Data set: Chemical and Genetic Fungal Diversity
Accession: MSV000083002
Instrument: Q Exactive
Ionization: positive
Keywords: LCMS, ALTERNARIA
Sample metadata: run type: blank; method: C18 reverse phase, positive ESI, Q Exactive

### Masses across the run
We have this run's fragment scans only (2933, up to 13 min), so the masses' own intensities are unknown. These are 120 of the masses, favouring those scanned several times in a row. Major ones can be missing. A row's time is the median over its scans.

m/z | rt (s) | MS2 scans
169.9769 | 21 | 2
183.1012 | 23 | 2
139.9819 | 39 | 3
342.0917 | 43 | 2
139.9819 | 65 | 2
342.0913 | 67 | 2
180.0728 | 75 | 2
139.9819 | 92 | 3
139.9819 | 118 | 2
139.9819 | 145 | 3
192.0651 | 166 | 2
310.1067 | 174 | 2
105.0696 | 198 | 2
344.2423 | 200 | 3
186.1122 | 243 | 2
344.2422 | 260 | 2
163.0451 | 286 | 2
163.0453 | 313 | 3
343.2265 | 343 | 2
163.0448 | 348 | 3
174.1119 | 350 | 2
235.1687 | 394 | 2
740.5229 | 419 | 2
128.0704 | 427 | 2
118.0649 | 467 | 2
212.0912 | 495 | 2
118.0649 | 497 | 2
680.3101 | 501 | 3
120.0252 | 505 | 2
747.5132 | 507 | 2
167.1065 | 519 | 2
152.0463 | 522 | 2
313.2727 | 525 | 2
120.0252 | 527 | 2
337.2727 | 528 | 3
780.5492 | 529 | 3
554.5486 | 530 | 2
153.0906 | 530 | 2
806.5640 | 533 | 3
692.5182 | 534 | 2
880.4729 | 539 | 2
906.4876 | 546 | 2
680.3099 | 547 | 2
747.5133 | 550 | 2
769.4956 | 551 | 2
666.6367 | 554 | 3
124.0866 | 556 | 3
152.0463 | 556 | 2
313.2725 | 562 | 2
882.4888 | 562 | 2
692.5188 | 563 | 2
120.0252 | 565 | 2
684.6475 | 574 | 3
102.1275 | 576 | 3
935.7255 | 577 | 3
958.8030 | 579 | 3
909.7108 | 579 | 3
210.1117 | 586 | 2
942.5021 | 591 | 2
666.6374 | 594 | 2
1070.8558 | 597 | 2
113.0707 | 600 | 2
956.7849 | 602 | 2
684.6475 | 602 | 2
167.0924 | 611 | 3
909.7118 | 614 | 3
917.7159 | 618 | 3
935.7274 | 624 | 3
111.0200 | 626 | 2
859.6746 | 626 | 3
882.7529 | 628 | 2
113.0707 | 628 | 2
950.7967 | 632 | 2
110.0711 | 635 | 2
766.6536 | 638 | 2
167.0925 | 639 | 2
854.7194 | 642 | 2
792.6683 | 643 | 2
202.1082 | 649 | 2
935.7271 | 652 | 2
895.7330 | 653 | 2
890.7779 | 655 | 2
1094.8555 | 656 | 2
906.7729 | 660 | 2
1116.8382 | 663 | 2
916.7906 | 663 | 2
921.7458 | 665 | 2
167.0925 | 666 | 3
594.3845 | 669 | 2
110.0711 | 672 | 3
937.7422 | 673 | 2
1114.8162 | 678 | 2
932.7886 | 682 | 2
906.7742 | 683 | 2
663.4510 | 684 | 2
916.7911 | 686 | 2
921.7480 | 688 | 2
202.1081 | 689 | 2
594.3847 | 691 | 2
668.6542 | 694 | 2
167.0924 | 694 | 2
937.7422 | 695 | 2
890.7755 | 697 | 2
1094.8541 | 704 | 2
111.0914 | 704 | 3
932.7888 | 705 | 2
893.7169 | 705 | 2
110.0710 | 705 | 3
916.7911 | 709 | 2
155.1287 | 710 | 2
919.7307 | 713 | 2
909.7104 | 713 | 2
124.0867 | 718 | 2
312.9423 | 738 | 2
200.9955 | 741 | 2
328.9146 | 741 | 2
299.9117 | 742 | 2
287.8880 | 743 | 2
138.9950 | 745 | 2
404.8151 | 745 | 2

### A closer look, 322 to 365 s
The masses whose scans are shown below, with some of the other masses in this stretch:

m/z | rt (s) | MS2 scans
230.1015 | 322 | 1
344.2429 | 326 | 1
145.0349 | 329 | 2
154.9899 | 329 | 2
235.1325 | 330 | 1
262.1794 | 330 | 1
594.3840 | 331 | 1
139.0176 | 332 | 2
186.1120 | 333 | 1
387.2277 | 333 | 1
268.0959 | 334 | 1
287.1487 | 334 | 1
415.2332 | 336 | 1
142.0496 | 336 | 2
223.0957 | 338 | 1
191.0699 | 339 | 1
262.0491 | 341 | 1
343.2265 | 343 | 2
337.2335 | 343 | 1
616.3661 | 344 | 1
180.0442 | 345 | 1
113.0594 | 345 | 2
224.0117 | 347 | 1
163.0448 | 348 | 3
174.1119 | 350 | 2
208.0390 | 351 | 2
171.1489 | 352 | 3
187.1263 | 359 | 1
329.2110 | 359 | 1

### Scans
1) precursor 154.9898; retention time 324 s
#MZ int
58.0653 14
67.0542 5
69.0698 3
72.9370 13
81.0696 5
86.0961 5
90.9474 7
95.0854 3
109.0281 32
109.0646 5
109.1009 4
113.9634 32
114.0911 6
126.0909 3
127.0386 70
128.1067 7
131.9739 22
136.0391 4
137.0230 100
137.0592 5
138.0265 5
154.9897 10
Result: Likely iron adduct ion: FeC4H7N2O+. This scan alone may not settle the call.

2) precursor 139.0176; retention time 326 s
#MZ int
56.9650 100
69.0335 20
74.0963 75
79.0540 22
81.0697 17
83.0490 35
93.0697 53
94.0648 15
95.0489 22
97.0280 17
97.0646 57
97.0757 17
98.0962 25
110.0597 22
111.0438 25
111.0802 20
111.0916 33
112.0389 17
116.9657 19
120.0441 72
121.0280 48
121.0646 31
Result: Likely calcium adduct ion: CaC4H7N2O+. This scan alone may not settle the call.

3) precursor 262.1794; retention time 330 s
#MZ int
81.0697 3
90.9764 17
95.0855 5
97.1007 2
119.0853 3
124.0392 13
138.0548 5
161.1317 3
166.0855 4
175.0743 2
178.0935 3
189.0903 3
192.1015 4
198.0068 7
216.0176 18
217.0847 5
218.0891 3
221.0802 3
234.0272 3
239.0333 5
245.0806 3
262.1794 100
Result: Ion formula C16H24NO2+; adduct and structure open. This scan alone may not settle the call.

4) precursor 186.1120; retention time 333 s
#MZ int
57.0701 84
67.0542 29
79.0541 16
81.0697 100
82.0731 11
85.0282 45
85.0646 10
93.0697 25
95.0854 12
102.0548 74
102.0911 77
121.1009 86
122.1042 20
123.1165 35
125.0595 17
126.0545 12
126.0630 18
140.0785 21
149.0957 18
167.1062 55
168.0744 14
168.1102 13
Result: Mass differences fit C5H7NO3 to 57.0701. C9H16NO3+; most likely C9H15NO3 as [M+H]+. No structure assigned. This scan alone may not settle the call.
Structure candidates for C9H15NO3 [M+H]+, most likely first: CC(=O)CC(=O)NC(=O)CC(C)C (in silico) 0.06; 2-methyl-N-(3-oxobutanoyl)butanamide, CCC(C)C(=O)NC(=O)CC(C)=O 0.05; N-(3-oxobutanoyl)pentanamide, CCCCC(=O)NC(=O)CC(C)=O 0.04; other 0.85

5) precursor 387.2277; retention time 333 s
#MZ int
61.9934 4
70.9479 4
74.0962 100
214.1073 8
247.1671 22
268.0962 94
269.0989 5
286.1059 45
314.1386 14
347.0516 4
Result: Peaks explained: 314.1386 C18H20NO4+, 286.1059 C16H16NO4+, 214.1073 C10H16NO4+, 74.0962 C4H12N+. C22H31N2O4+; most likely C22H30N2O4 as [M+H]+. No structure assigned.

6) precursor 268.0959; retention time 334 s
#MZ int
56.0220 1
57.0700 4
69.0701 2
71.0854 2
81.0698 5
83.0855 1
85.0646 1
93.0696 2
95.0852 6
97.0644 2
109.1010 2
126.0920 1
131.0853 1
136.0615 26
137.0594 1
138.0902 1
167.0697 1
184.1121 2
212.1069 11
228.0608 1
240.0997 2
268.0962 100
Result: Best ion formula, uncertain: C16H14NO3+. This scan alone may not settle the call.

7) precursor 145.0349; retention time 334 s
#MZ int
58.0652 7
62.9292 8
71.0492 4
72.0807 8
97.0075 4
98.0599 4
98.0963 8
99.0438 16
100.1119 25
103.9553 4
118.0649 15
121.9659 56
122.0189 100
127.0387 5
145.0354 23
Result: Small ions: 99.0438 C5H7O2+.

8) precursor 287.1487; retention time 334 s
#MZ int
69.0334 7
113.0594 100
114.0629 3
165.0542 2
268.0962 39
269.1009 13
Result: [M+H]+ of C14H22O6; best candidate, uncertain: C=C(C)C(=O)OCCOCCOCCOC(=O)C(=C)C. Likely class: Carboxylic acids and derivatives.
Structure candidates for C14H22O6 [M+H]+, most likely first: C=C(C)C(=O)OCCOCCOCCOC(=O)C(=C)C 0.68; other 0.32

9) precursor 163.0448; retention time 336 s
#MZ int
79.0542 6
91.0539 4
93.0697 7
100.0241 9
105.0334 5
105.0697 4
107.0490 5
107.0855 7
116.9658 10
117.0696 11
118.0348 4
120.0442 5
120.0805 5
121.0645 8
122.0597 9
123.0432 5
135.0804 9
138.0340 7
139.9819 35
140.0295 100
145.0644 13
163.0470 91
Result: Small ions: 117.0696 C9H9+.

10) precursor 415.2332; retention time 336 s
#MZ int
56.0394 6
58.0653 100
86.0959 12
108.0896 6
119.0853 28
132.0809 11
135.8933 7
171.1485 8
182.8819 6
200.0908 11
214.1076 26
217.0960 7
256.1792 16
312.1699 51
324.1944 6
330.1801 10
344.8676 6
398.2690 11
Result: Assigned ions: 312.1699 C18H22N3O2+, 58.0653 C3H8N+. Tentatively Tentoxin, CC(C)CC1NC(=O)C(C)N(C)C(=O)CNC(=O)C(=Cc2ccccc2)N(C)C1=O or a related isomer (C22H30N4O4, [M+H]+). Likely class: Carboxylic acids and derivatives.

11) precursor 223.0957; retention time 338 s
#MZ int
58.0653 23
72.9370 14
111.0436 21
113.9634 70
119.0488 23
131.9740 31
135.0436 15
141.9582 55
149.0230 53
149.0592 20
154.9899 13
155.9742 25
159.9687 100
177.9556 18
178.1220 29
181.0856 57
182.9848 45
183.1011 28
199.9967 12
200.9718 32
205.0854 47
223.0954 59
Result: Mass differences fit H2O to 205.0854, C2H2O to 181.0856. Fragment formulas: 205.0854 C12H13O3+, 181.0856 C10H13O3+, 149.0230 C8H5O3+. C12H15O4+; most likely C12H14O4 as [M+H]+. No structure assigned. Some main peaks are unassigned, so the spectrum may be mixed.

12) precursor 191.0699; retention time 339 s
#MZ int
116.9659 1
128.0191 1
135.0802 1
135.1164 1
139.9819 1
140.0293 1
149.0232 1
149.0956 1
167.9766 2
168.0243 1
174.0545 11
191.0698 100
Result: Best ion formula, uncertain: C11H11O3+. Possibly formed in the source.

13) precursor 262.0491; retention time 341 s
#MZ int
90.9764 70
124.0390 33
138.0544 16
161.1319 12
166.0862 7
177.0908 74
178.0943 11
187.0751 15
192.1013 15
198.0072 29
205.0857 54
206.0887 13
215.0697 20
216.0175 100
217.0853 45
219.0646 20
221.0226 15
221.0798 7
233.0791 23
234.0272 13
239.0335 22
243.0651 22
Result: Likely calcium adduct ion: CaC7H15N4O2Cl+.

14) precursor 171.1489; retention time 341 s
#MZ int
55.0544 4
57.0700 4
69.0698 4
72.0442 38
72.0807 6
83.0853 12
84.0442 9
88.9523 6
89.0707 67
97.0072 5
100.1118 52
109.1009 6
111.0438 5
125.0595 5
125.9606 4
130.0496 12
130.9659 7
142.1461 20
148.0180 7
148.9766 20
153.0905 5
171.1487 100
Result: Assigned product ions: 109.1009 C8H13+, 100.1118 C6H14N+, 89.0707 C3H9N2O+, 84.0442 C4H6NO+, 83.0853 C6H11+, 72.0442 C3H6NO+. C9H19N2O+; most likely C9H18N2O as [M+H]+. No structure assigned.

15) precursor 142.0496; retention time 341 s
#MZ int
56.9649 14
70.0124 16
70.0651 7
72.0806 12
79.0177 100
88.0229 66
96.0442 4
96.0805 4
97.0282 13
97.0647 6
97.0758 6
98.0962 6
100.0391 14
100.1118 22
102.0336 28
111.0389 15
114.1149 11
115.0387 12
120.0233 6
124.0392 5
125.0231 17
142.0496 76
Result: Mass differences fit NH3 to 125.0231, HCN to 115.0387, C2H2O to 100.0391, CH3NO to 97.0282. Assigned ions: 125.0231 C6H5O3+, 79.0177 C5H3O+. Best ion formula, uncertain: C6H8NO3+.

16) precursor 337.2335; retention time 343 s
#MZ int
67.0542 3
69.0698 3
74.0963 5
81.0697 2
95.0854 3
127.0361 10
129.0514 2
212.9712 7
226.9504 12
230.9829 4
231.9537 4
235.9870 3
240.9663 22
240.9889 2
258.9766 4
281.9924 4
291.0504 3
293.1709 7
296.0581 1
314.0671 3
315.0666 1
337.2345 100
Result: Peaks explained: 293.1709 C15H26NaO4+, 127.0361 C4H8NaO3+. Best ion formula, uncertain: C18H34NaO4+.

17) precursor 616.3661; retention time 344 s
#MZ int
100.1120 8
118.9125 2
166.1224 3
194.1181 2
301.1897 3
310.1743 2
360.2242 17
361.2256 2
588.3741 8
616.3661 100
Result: Fragment formulas: 301.1897 C18H25N2O2+, 100.1120 C6H14N+. C30H51N5NaO7+; most likely C30H51N5O7 as [M+Na]+. No structure assigned.
Structure candidates for C30H51N5O7 [M+Na]+, most likely first: Trichodestruxin C, CC(C)CC1OC(=O)CCNC(=O)C(C)N(C)C(=O)C(C(C)C)N(C)C(=O)C(C(C)C)NC(=O)C2C(C)CCN2C1=O 0.09; CC(C)CC1OC(=O)CCNC(=O)C(C)N(C)C(=O)C(C(C)C)N(C)C(=O)C(C)(C(C)C)NC(=O)C2CCCN2C1=O 0.09; CCCCC1OC(=O)CCNC(=O)C(C)N(C)C(=O)C(C(C)C)N(C)C(=O)C(C(C)CC)NC(=O)C2CCCN2C1=O (in silico) 0.06; CCCC1OC(=O)CCNC(=O)C(C)N(C)C(=O)C(C(C)C)N(C)C(=O)C(C(C)CC)NC(=O)C2CCCCN2C1=O (in silico) 0.03; CCCC1OC(=O)CCNC(=O)C(C)N(C)C(=O)C(C(C)C)N(C)C(=O)C(C(C)CC)NC(=O)C2C(C)CCN2C1=O (in silico) 0.03; other 0.70

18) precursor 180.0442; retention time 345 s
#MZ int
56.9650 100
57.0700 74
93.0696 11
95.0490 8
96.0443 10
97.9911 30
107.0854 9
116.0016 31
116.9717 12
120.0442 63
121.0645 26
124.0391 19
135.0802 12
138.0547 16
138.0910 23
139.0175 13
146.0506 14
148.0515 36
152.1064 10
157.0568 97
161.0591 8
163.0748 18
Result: Likely calcium adduct ion: CaC6H10N3O+. This scan alone may not settle the call.

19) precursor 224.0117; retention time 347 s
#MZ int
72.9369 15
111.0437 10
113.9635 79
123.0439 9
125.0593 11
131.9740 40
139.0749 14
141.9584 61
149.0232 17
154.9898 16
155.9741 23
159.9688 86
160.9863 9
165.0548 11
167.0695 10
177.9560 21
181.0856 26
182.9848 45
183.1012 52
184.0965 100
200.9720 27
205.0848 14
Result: Likely iron adduct ion: FeC7H10N3O2+.

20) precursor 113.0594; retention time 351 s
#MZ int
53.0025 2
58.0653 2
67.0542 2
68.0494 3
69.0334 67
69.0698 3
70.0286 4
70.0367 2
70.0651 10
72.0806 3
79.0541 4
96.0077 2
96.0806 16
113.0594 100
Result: Small ions: 79.0541 C6H7+, 70.0286 C3H4NO+, 69.0334 C4H5O+.

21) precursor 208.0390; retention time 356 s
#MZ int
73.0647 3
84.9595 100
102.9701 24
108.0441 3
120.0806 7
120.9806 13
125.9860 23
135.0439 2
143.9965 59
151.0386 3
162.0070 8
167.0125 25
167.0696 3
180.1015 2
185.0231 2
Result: Reads as inorganic or metal-containing ion. This scan alone may not settle the call.

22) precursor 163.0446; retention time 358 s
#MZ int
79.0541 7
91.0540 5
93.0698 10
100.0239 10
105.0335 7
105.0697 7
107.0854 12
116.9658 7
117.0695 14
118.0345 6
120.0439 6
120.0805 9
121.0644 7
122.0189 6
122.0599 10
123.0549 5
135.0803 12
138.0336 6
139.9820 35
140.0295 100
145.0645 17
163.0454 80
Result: Small ions: 117.0695 C9H9+, 91.0540 C7H7+.

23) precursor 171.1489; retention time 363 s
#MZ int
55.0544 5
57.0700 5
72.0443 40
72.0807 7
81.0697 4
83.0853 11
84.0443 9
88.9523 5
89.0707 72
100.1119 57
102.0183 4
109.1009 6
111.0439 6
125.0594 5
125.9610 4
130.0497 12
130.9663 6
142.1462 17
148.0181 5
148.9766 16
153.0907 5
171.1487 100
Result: Assigned ions: 100.1119 C6H14N+, 89.0707 C3H9N2O+, 83.0853 C6H11+, 72.0443 C3H6NO+. C9H19N2O+; most likely C9H18N2O as [M+H]+. No structure assigned.

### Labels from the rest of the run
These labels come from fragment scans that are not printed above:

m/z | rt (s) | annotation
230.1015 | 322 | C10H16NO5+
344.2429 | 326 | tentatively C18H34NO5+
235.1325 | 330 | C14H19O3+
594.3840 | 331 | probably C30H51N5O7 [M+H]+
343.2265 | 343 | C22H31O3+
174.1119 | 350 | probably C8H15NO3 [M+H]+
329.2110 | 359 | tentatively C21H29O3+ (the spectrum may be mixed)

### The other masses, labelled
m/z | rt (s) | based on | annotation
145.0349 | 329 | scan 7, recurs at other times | unlabelled (perhaps background, or a peak's tail)
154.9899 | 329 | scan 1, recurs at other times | probably an iron adduct ion (perhaps background, or a peak's tail)
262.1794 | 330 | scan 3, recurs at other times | probably C16H24NO2+ (perhaps background, or a peak's tail)
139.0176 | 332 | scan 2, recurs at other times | probably a calcium adduct ion (perhaps background, or a peak's tail)
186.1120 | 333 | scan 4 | probably C9H15NO3 [M+H]+
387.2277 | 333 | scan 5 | probably C22H30N2O4 [M+H]+
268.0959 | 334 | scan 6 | tentatively C16H14NO3+
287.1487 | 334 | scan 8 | tentatively C=C(C)C(=O)OCCOCCOCCOC(=O)C(=C)C, C14H22O6 [M+H]+, usually a lab contaminant
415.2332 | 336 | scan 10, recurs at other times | tentatively Tentoxin or an isomer, C22H30N4O4 [M+H]+ (perhaps background, or a peak's tail)
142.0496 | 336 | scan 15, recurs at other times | tentatively C6H8NO3+ (perhaps background, or a peak's tail)
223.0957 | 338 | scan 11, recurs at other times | probably C12H14O4 [M+H]+ (the spectrum may be mixed) (perhaps background, or a peak's tail)
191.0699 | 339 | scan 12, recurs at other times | tentatively C11H11O3+ (perhaps background, or a peak's tail)
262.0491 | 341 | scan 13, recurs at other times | probably a calcium adduct ion (perhaps background, or a peak's tail)
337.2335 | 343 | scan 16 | tentatively C18H34NaO4+
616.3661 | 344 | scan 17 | probably C30H51N5O7 [M+Na]+
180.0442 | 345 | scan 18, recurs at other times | probably a calcium adduct ion (perhaps background, or a peak's tail)
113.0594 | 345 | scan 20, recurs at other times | unlabelled (perhaps background, or a peak's tail)
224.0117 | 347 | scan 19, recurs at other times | probably an iron adduct ion (perhaps background, or a peak's tail)
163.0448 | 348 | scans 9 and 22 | unlabelled
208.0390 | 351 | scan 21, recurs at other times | probably an inorganic or metal-containing ion (perhaps background, or a peak's tail)
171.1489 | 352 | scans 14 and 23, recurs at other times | probably C9H18N2O [M+H]+ (perhaps background, or a peak's tail)
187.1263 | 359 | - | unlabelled